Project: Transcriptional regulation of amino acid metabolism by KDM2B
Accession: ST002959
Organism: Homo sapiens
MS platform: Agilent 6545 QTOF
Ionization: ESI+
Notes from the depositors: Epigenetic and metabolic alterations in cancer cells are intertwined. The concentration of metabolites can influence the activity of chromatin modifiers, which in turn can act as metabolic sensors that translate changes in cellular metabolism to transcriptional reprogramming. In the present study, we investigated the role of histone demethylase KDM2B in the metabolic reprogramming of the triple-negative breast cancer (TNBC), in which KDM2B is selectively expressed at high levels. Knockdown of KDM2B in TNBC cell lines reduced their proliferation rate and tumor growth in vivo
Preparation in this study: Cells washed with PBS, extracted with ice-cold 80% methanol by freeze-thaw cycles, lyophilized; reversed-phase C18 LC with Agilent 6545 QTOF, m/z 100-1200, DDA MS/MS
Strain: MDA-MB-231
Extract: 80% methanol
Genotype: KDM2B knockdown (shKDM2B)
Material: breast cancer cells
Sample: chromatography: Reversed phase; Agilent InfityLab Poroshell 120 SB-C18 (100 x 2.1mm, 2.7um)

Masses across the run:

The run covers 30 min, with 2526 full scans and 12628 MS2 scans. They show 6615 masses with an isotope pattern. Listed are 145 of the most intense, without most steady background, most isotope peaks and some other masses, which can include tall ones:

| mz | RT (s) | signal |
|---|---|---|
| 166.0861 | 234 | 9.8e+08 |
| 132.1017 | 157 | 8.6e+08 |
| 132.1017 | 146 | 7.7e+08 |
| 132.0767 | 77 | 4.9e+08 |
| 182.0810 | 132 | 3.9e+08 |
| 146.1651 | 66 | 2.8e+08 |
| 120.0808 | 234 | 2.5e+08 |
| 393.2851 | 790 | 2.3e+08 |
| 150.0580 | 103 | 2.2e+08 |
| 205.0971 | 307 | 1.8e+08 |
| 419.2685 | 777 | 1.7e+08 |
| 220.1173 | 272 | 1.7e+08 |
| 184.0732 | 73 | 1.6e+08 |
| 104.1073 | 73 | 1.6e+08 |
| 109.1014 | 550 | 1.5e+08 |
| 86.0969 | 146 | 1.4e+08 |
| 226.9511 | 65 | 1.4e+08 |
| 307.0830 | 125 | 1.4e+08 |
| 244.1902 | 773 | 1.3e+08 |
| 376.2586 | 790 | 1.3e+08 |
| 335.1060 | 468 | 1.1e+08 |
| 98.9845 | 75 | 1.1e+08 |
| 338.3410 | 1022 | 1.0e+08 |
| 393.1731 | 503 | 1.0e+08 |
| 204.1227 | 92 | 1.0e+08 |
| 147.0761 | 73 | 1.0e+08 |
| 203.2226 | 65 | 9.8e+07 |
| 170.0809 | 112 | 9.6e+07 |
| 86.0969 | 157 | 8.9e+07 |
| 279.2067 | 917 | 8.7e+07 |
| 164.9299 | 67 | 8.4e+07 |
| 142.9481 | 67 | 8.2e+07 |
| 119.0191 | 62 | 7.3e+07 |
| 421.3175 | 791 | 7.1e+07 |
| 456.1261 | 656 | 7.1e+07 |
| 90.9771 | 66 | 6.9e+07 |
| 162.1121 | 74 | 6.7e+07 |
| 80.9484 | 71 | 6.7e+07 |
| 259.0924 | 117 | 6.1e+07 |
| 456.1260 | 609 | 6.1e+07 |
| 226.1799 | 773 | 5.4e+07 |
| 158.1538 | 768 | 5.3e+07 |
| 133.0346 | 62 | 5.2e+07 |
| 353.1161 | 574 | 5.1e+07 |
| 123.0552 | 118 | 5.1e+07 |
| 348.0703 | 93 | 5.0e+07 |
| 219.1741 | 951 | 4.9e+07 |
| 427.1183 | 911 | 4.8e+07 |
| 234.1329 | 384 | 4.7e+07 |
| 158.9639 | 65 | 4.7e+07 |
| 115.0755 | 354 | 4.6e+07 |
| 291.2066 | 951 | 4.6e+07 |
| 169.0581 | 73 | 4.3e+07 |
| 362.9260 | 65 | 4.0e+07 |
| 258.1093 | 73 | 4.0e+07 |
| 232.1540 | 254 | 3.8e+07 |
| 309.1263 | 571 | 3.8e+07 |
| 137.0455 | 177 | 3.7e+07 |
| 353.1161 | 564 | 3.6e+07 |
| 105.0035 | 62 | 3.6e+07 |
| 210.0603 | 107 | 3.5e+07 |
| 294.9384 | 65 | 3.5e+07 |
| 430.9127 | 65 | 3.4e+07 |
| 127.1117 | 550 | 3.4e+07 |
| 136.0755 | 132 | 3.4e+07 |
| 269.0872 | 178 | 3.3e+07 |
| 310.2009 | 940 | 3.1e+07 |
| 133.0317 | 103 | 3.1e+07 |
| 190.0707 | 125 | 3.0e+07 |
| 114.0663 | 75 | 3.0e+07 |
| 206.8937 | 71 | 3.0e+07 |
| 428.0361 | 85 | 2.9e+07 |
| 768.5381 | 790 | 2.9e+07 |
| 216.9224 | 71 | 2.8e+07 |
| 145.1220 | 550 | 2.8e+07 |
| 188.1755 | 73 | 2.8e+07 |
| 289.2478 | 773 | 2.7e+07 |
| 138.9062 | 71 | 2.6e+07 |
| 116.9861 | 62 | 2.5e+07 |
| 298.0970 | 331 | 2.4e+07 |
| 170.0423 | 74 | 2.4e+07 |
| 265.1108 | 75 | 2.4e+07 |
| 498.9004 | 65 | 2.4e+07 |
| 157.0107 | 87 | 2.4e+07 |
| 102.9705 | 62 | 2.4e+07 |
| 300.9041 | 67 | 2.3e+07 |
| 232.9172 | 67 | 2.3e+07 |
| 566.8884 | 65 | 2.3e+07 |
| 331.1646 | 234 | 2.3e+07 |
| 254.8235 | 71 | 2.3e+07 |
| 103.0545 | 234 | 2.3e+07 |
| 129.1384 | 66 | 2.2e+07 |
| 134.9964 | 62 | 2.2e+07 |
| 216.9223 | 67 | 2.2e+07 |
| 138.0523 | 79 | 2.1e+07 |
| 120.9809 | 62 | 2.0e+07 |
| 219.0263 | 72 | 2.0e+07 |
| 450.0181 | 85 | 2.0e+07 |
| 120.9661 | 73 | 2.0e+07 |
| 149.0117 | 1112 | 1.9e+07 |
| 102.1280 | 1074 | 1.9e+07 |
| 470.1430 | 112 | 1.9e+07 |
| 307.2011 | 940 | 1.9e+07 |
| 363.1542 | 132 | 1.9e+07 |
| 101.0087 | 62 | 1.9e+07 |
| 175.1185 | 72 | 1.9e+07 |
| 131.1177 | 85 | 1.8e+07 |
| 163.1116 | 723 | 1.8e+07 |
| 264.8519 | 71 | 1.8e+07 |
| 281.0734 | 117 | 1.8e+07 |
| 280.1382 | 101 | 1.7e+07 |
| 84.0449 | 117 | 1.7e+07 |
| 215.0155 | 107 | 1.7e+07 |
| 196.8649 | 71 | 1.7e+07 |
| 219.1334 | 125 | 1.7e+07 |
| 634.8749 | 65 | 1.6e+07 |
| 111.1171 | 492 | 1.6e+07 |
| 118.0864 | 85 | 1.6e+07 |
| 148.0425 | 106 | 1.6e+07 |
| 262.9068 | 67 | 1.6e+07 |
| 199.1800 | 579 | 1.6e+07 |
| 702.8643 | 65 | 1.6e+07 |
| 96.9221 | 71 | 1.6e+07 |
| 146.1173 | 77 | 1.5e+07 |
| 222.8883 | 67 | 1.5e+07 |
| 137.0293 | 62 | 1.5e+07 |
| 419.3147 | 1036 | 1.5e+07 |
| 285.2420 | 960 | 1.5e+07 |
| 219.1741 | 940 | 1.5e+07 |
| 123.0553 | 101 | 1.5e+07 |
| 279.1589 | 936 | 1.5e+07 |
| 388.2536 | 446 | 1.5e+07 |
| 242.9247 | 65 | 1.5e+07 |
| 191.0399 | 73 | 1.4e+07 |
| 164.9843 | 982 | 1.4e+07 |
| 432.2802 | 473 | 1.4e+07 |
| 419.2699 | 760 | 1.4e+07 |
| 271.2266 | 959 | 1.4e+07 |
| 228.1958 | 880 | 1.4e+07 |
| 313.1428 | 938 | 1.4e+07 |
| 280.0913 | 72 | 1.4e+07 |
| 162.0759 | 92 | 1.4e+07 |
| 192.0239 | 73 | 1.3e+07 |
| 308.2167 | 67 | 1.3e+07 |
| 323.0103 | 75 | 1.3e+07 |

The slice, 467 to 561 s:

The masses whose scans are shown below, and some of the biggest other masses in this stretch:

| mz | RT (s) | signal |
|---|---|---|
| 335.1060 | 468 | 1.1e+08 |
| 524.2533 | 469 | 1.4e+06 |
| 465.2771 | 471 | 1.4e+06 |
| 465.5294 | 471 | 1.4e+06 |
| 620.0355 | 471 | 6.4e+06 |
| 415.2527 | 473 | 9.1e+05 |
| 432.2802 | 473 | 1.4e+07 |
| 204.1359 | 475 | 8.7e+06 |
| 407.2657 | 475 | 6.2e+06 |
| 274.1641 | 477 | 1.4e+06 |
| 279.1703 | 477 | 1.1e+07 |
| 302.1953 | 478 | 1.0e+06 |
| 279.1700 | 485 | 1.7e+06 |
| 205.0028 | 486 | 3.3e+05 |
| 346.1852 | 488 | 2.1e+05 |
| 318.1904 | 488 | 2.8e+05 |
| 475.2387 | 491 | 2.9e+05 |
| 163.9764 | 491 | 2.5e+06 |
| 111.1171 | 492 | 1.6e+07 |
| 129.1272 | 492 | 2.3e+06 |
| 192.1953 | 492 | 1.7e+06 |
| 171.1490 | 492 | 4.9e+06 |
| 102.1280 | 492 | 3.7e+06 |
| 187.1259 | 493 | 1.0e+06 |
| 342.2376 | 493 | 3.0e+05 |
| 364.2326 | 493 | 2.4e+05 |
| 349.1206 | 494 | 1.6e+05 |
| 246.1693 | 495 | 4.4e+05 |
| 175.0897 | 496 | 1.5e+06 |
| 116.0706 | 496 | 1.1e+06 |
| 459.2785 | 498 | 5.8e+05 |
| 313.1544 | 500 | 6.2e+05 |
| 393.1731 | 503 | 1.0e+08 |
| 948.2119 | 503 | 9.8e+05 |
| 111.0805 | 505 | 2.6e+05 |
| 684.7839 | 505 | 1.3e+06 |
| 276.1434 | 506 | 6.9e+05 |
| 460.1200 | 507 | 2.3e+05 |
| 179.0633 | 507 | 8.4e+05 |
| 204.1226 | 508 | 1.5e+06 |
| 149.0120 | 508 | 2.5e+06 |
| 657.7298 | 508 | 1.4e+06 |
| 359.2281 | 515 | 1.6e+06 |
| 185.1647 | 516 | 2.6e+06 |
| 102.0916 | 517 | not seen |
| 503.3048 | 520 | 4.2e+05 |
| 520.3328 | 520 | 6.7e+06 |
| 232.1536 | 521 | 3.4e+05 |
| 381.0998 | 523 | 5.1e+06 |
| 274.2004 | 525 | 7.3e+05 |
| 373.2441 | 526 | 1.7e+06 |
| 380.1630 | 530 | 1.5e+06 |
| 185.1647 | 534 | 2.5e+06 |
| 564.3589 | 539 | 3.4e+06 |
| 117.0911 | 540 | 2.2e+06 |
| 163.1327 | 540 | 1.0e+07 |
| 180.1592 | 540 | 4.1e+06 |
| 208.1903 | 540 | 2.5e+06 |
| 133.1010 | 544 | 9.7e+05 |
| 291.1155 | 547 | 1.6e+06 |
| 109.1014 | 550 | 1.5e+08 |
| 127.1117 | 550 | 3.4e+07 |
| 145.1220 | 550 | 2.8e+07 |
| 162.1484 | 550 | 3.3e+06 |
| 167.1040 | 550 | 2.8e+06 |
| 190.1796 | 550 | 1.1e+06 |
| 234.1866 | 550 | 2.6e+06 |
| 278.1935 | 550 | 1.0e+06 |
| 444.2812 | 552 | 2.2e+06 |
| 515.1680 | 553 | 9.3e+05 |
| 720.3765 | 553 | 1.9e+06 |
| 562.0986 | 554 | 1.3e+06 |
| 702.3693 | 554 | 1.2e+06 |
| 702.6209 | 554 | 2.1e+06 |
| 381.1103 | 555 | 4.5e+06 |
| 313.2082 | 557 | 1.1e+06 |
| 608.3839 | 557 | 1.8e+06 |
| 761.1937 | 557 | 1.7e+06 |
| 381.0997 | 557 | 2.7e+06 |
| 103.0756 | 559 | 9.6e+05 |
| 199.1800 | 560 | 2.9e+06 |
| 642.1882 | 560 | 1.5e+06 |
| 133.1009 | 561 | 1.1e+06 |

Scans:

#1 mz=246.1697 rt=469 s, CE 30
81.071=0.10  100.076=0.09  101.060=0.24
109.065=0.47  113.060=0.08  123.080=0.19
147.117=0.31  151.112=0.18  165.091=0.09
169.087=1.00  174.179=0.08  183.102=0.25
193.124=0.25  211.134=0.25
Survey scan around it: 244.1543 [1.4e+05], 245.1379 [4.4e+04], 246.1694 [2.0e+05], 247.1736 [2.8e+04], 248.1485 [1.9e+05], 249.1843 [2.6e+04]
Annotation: C12H24NO4+; most likely C12H20O4 as [M+NH4]+. No structure assigned.

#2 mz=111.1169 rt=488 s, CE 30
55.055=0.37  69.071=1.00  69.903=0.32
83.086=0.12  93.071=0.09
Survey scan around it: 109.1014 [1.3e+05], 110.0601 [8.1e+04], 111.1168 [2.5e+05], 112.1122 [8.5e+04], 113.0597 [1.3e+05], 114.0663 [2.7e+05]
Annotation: Composition C8H15+; not identified further.

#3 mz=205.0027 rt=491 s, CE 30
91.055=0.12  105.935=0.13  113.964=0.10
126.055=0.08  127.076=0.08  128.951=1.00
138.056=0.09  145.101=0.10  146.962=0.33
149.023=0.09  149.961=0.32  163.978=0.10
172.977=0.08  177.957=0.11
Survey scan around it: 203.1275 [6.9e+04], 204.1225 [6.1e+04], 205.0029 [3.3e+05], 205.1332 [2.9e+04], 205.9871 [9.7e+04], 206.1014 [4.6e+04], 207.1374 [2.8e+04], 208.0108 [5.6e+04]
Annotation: Reads as inorganic or metal-containing ion.

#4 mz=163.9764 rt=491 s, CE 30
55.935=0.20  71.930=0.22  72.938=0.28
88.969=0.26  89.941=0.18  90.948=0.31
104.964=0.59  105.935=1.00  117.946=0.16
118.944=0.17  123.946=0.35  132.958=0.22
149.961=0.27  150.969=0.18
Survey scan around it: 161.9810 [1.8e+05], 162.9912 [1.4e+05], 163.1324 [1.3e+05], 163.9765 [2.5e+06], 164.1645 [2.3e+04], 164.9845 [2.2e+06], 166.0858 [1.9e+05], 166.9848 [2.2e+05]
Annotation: Reads as inorganic or metal-containing ion.

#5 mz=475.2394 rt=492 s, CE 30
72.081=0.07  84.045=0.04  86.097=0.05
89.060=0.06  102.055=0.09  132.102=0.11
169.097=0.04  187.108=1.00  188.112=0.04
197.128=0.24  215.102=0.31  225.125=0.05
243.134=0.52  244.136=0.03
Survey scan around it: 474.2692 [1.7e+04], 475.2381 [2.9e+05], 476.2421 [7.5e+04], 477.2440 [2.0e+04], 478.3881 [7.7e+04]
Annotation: Composition C20H35N4O9+; not identified further. Likely class: Polypeptides.

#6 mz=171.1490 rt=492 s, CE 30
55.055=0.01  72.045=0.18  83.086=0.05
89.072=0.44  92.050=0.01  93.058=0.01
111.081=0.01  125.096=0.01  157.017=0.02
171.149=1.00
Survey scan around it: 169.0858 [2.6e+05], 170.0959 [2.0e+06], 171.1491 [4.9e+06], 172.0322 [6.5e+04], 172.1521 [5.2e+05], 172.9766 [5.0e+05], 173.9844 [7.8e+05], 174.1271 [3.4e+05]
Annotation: Tentatively 3-Cyclohexyl-1,1-dimethylurea, CN(C)C(=O)NC1CCCCC1 (C9H18N2O, [M+H]+).
Candidates for C9H18N2O [M+H]+, with the chance of each:
  3-Cyclohexyl-1,1-dimethylurea, CN(C)C(=O)NC1CCCCC1: 0.66
  not listed: 0.34

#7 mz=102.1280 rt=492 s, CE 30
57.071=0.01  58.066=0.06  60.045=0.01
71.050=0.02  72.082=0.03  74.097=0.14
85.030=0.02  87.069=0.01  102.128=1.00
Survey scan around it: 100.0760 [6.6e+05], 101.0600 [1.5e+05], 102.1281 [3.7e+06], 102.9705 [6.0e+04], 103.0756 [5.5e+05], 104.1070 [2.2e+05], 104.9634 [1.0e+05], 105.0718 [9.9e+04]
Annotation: Mass differences fit C2H4 to 74.097, C2H7N to 57.071. Small ions: 74.097 C4H12N+. No confident formula. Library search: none.

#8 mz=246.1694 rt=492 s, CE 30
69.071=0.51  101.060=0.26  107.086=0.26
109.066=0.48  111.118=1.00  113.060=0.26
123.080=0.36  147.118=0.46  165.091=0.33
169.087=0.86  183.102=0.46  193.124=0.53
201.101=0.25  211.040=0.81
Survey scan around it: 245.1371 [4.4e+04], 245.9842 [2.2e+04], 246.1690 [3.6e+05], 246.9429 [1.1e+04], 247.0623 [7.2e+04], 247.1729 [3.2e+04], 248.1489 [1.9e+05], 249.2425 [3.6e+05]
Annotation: C12H24NO4+; most likely C12H20O4 as [M+NH4]+. No structure assigned.

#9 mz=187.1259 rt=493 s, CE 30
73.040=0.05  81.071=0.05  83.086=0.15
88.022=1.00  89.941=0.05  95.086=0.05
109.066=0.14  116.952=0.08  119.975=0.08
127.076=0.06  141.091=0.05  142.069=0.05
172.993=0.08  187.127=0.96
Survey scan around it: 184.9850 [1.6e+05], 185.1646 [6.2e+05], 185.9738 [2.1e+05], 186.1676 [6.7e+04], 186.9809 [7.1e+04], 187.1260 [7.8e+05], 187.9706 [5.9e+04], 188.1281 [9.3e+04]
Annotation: C9H19N2S+; most likely C9H18N2S as [M+H]+. No structure assigned.
Candidates for C9H18N2S [M+H]+, with the chance of each:
  3-cyclohexyl-1,1-dimethylthiourea, CN(C)C(=S)NC1CCCCC1: 0.45
  not listed: 0.55

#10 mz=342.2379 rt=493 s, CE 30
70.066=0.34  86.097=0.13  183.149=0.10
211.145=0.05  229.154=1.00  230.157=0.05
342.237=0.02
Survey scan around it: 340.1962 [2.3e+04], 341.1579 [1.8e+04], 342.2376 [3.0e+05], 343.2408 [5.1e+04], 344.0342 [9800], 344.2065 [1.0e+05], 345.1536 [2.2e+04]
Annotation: Composition C17H32N3O4+; not identified further.

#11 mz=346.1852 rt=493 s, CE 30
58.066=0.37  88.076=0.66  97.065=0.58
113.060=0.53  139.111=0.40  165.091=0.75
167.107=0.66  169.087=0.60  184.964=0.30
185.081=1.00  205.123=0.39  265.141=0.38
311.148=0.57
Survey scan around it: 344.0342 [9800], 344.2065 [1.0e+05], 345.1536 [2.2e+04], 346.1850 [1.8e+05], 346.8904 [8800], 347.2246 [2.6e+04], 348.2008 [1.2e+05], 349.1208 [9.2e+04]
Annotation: Best ion formula, uncertain: C16H28NO7+. This scan alone may not settle the call.

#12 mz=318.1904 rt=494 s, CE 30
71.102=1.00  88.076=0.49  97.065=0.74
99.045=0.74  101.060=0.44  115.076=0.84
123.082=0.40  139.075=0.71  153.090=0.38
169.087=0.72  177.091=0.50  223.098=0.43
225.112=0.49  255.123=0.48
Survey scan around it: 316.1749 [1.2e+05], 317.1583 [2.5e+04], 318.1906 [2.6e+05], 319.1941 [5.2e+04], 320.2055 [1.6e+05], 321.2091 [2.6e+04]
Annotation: Best ion formula, uncertain: C15H28NO6+. This scan alone may not settle the call.

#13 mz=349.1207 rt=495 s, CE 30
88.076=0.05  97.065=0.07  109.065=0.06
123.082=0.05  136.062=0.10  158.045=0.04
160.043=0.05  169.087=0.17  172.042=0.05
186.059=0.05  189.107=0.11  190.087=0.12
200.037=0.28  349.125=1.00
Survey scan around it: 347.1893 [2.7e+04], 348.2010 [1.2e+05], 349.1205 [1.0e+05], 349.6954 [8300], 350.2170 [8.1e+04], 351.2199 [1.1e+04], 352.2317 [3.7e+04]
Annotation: Small ions: 158.045 C6H8NO4+, 136.062 C5H6N5+, 97.065 C6H9O+, 88.076 C4H10NO+. Possible markers: 136.062 (protonated adenine). No confident formula. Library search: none.

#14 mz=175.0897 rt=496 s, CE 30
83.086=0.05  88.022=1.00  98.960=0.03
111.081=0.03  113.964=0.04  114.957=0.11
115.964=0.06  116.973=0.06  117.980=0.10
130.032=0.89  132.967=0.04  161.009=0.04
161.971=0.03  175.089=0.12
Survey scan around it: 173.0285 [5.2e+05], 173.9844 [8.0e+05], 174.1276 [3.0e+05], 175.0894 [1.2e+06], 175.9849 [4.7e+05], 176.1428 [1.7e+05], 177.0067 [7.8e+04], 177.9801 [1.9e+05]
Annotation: Mass differences fit C2H7N to 130.032. C7H15N2OS+; most likely C7H14N2OS as [M+H]+. No structure assigned.
Candidates for C7H14N2OS [M+H]+, with the chance of each:
  N,N-dimethylmorpholine-4-carbothioamide, CN(C)C(=S)N1CCOCC1: 0.37
  not listed: 0.63

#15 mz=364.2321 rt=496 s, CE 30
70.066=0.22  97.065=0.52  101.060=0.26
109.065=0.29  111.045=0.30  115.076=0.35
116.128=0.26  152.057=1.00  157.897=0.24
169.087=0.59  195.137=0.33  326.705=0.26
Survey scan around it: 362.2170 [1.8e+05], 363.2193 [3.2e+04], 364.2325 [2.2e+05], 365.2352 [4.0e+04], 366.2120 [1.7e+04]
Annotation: Small ions: 101.060 C5H9O2+, 97.065 C6H9O+, 70.066 C4H8N+. Possible markers: 70.066 (proline immonium). No confident formula. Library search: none.

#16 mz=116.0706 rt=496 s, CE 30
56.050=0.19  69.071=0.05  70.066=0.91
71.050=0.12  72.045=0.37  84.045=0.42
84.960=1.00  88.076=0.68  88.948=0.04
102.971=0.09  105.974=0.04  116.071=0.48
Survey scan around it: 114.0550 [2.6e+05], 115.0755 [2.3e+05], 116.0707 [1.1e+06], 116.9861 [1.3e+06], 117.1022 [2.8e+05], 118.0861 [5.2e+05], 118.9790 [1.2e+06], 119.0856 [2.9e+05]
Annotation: Mass differences fit CO to 88.076, CH4O to 84.045, CH2O2 to 70.066, C2H4O2 to 56.050. C5H10NO2+; most likely C5H9NO2 as [M+H]+. No structure assigned.

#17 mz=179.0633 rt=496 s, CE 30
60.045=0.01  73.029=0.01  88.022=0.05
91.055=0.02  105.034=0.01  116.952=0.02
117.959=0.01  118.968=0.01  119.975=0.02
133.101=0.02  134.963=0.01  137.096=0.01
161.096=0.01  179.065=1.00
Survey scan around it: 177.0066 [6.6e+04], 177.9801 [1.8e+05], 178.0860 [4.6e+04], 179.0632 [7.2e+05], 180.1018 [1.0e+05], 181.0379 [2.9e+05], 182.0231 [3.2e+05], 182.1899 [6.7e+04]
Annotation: Reads as inorganic or metal-containing ion. This scan alone may not settle the call.

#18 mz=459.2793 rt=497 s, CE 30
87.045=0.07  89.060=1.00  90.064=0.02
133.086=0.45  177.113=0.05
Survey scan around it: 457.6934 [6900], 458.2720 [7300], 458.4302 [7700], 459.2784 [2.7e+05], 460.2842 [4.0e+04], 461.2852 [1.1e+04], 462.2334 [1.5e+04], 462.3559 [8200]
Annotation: Best structure, with high confidence: decaethylene glycol, OCCOCCOCCOCCOCCOCCOCCOCCOCCOCCO (C20H42O11, [M+H]+). Likely class: Organooxygen compounds.
Candidates for C20H42O11 [M+H]+, with the chance of each:
  decaethylene glycol, OCCOCCOCCOCCOCCOCCOCCOCCOCCOCCO: 0.91
  not listed: 0.09

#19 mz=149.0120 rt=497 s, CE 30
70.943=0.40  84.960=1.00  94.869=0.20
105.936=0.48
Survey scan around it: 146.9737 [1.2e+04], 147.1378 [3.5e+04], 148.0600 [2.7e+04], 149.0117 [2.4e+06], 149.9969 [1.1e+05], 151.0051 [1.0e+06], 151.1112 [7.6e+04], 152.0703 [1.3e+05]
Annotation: Reads as inorganic or metal-containing ion.

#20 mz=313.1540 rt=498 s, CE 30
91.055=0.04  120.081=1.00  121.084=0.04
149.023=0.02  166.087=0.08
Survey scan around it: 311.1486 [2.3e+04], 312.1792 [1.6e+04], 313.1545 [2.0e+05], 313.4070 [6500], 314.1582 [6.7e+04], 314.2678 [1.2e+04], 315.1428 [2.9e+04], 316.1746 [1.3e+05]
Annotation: Phe-Phe, NC(Cc1ccccc1)C(=O)NC(Cc1ccccc1)C(=O)O or a close isomer (C18H20N2O3, [M+H]+). Likely class: Carboxylic acids and derivatives.

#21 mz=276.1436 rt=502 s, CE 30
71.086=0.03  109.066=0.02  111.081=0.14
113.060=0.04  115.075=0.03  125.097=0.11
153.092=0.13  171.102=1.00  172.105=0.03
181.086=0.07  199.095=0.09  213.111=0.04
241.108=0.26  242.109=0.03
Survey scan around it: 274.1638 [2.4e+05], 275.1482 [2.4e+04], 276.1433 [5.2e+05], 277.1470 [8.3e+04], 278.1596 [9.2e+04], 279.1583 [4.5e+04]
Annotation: C12H22NO6+; most likely C12H18O6 as [M+NH4]+. No structure assigned.

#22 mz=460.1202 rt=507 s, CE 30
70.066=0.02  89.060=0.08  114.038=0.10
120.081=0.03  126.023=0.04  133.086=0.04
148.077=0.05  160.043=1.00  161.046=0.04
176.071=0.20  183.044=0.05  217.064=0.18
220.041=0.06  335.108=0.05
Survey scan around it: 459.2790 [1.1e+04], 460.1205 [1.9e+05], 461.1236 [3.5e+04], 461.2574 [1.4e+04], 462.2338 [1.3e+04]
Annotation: C18H26N3O7S2+; most likely C18H25N3O7S2 as [M+H]+. No structure assigned.
Candidates for C18H25N3O7S2 [M+H]+, with the chance of each:
  CC1(C)SC(C(NC(=O)Cc2ccccc2)C(=O)NCCS(=O)(=O)O)NC1C(=O)O (in silico): 0.20
  not listed: 0.80

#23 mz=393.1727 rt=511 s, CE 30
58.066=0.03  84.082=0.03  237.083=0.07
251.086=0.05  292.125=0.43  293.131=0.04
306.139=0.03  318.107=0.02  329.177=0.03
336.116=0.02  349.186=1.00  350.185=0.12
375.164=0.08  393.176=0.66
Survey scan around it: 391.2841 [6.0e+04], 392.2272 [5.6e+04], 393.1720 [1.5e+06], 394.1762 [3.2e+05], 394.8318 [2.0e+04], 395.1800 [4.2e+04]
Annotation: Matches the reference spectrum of Sparfloxacin. Formula C19H22F2N4O3, ion [M+H]+, structure CC1CN(c2c(F)c(N)c3c(=O)c(C(=O)O)cn(C4CC4)c3c2F)CC(C)N1. Belongs to Quinolines and derivatives.

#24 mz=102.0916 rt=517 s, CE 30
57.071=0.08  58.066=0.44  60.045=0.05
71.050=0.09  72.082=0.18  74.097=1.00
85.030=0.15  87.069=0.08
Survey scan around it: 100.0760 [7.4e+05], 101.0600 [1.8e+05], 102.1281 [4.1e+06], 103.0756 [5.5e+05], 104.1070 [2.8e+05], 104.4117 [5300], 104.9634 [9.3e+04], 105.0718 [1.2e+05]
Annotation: Composition C5H12NO+; not identified further.

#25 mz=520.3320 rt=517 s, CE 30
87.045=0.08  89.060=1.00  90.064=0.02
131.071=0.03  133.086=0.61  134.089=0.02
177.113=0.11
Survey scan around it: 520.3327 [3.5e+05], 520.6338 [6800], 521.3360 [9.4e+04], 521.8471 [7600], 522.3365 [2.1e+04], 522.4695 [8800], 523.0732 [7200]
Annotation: Level 2: undecaethylene glycol | C22H46O12 | [M+NH4]+ | OCCOCCOCCOCCOCCOCCOCCOCCOCCOCCOCCO. (Organic oxygen compounds > Organooxygen compounds)

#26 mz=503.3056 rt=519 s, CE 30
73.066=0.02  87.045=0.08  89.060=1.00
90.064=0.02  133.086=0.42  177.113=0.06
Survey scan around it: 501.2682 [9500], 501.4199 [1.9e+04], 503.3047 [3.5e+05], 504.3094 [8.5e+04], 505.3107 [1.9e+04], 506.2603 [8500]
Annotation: Appears at about the same time as scan 25, and together they fit one molecule, C22H46O12, as [M+NH4]+ there and [M+H]+ here. [M+H]+, C22H46O12, OCCOCCOCCOCCOCCOCCOCCOCCOCCOCCOCCO, undecaethylene glycol [level 2]. Belongs to Organic oxygen compounds / Organooxygen compounds.

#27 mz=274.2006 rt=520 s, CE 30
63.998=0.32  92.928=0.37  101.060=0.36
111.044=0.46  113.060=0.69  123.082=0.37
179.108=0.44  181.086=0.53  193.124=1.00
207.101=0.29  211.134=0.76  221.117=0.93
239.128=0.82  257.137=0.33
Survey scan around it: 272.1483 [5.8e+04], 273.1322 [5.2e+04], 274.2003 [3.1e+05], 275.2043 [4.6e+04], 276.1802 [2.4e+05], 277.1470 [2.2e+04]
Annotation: Composition C14H28NO4+; not identified further.

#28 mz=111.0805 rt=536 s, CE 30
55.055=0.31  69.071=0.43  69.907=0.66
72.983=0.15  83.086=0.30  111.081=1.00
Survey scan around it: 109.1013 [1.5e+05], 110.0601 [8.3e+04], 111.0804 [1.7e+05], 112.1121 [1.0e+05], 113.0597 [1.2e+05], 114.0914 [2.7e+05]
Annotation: Mass differences fit CO to 83.086, C2H2O to 69.071. C7H11O+; most likely C7H10O as [M+H]+. No structure assigned.
Candidates, with the chance of each:
  5-propyloxolan-2-one, CCCC1CCC(=O)O1 as [M+H-H2O]+: 0.12
  4-methylcyclohexa-2,5-dien-1-ol, CC1C=CC(O)C=C1 as [M+H]+: 0.04
  not listed: 0.84

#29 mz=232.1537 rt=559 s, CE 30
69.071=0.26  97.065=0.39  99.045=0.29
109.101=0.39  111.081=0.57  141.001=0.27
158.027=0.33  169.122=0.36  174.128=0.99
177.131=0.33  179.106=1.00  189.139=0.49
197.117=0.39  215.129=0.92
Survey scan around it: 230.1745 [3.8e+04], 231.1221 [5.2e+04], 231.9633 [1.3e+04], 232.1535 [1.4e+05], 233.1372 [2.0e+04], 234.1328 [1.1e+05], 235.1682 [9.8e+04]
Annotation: Mass differences fit NH3 to 215.129, H2O + NH3 to 197.117. Composition C11H22NO4+; not identified further. This scan alone may not settle the call.

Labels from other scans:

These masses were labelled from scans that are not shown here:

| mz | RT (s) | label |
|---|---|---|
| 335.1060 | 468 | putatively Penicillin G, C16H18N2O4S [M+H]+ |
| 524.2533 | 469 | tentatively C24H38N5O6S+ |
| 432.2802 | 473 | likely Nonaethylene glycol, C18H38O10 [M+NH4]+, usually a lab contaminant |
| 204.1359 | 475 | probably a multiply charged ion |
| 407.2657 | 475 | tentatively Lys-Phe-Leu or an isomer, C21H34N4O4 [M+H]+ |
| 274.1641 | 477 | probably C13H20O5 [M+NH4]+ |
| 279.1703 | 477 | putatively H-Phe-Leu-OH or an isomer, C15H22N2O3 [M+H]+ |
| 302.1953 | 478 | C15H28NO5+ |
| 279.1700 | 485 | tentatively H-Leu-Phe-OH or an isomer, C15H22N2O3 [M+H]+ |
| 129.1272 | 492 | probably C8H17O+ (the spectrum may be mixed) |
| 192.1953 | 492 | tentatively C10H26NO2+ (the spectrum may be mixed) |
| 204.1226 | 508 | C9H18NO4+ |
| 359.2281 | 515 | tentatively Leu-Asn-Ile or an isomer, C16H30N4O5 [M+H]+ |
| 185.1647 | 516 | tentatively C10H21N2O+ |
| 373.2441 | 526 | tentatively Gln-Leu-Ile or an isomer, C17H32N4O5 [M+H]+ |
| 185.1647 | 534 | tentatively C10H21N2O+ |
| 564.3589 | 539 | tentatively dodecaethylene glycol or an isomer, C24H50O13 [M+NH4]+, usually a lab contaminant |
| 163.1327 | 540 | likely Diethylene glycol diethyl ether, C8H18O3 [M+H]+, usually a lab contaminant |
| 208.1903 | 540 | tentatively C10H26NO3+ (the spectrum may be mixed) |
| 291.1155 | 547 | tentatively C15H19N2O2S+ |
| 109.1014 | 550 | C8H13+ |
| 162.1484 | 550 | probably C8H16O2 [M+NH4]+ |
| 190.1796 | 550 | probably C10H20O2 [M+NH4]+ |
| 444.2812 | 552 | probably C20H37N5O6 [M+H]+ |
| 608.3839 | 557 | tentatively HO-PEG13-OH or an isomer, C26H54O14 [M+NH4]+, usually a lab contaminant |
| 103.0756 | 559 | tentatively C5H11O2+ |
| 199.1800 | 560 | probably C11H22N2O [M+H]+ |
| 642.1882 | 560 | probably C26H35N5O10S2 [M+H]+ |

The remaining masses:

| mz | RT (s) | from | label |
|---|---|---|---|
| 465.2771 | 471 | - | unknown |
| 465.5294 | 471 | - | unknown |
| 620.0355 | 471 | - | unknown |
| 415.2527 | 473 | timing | probably [M+H]+ of the molecule that gives 432.2802 (likely Nonaethylene glycol), usually a lab contaminant |
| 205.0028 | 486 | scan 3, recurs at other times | probably an inorganic or metal-containing ion (perhaps background, or a peak's tail) |
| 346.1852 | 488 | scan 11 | tentatively C16H28NO7+ |
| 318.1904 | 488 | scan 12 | tentatively C15H28NO6+ |
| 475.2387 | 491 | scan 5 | C20H35N4O9+ |
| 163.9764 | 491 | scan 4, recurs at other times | probably an inorganic or metal-containing ion (perhaps background, or a peak's tail) |
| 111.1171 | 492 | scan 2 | C8H15+ |
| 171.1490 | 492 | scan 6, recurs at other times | tentatively 3-Cyclohexyl-1,1-dimethylurea, C9H18N2O [M+H]+ (perhaps background, or a peak's tail) |
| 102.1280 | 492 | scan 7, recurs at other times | unknown (perhaps background, or a peak's tail) |
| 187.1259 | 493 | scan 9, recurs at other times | probably C9H18N2S [M+H]+ (perhaps background, or a peak's tail) |
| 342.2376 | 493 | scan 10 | probably C17H32N3O4+ |
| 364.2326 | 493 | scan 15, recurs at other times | unknown (perhaps background, or a peak's tail) |
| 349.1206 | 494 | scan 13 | unknown |
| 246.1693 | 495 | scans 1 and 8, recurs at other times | probably C12H20O4 [M+NH4]+ (perhaps background, or a peak's tail) |
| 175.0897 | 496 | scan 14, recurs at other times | probably C7H14N2OS [M+H]+ (perhaps background, or a peak's tail) |
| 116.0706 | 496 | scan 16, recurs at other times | probably C5H9NO2 [M+H]+ (perhaps background, or a peak's tail) |
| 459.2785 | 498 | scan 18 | decaethylene glycol, C20H42O11 [M+H]+, usually a lab contaminant |
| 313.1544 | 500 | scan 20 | Phe-Phe or an isomer, C18H20N2O3 [M+H]+ |
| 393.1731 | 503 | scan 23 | putatively Sparfloxacin, C19H22F2N4O3 [M+H]+ |
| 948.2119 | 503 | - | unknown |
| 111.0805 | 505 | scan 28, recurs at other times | probably C7H10O [M+H]+ (perhaps background, or a peak's tail) |
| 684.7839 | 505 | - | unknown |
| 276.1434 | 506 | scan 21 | probably C12H18O6 [M+NH4]+ |
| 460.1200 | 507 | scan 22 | probably C18H25N3O7S2 [M+H]+ |
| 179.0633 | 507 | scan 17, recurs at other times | probably an inorganic or metal-containing ion (perhaps background, or a peak's tail) |
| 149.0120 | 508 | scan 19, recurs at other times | probably an inorganic or metal-containing ion (perhaps background, or a peak's tail) |
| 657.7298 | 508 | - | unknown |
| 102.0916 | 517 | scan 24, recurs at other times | C5H12NO+ (not in the survey scan, so doubtful) (perhaps background, or a peak's tail) |
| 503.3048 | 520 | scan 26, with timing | probably [M+H]+ of the molecule that gives 520.3328 (putatively undecaethylene glycol), usually a lab contaminant |
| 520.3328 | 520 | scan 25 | putatively undecaethylene glycol, C22H46O12 [M+NH4]+, usually a lab contaminant |
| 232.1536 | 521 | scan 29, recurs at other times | probably C11H22NO4+ (perhaps background, or a peak's tail) |
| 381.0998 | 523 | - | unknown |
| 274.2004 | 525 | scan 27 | C14H28NO4+ |
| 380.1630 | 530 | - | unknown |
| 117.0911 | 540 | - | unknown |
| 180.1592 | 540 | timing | probably [M+NH4]+ of the molecule that gives 163.1327 (likely Diethylene glycol diethyl ether), usually a lab contaminant |
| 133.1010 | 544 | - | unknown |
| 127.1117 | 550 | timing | probably [M+H-H2O]+ of the molecule that gives 162.1484 (C8H16O2) |
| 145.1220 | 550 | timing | probably [M+H]+ of the molecule that gives 162.1484 (C8H16O2) |
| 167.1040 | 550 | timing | probably [M+Na]+ of the molecule that gives 162.1484 (C8H16O2) |
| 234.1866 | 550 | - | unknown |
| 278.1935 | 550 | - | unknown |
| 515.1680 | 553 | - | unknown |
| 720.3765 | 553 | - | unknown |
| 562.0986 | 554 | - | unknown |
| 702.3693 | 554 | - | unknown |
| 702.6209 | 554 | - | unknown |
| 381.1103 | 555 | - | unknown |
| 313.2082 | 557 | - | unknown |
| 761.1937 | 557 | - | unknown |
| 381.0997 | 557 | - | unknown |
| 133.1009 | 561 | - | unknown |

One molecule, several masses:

- At 473 s, 2 masses probably come from one molecule, likely Nonaethylene glycol (C18H38O10), usually a lab contaminant: 432.2802 [M+NH4]+ and 415.2527 [M+H]+.
- At 520 s, 2 masses probably come from one molecule, putatively undecaethylene glycol (C22H46O12), usually a lab contaminant: 520.3328 [M+NH4]+ and 503.3048 [M+H]+.
- At 540 s, 2 masses probably come from one molecule, likely Diethylene glycol diethyl ether (C8H18O3), usually a lab contaminant: 163.1327 [M+H]+ and 180.1592 [M+NH4]+.
- At 550 s, 4 masses probably come from one molecule, C8H16O2: 162.1484 [M+NH4]+, 145.1220 [M+H]+, 167.1040 [M+Na]+ and 127.1117 [M+H-H2O]+.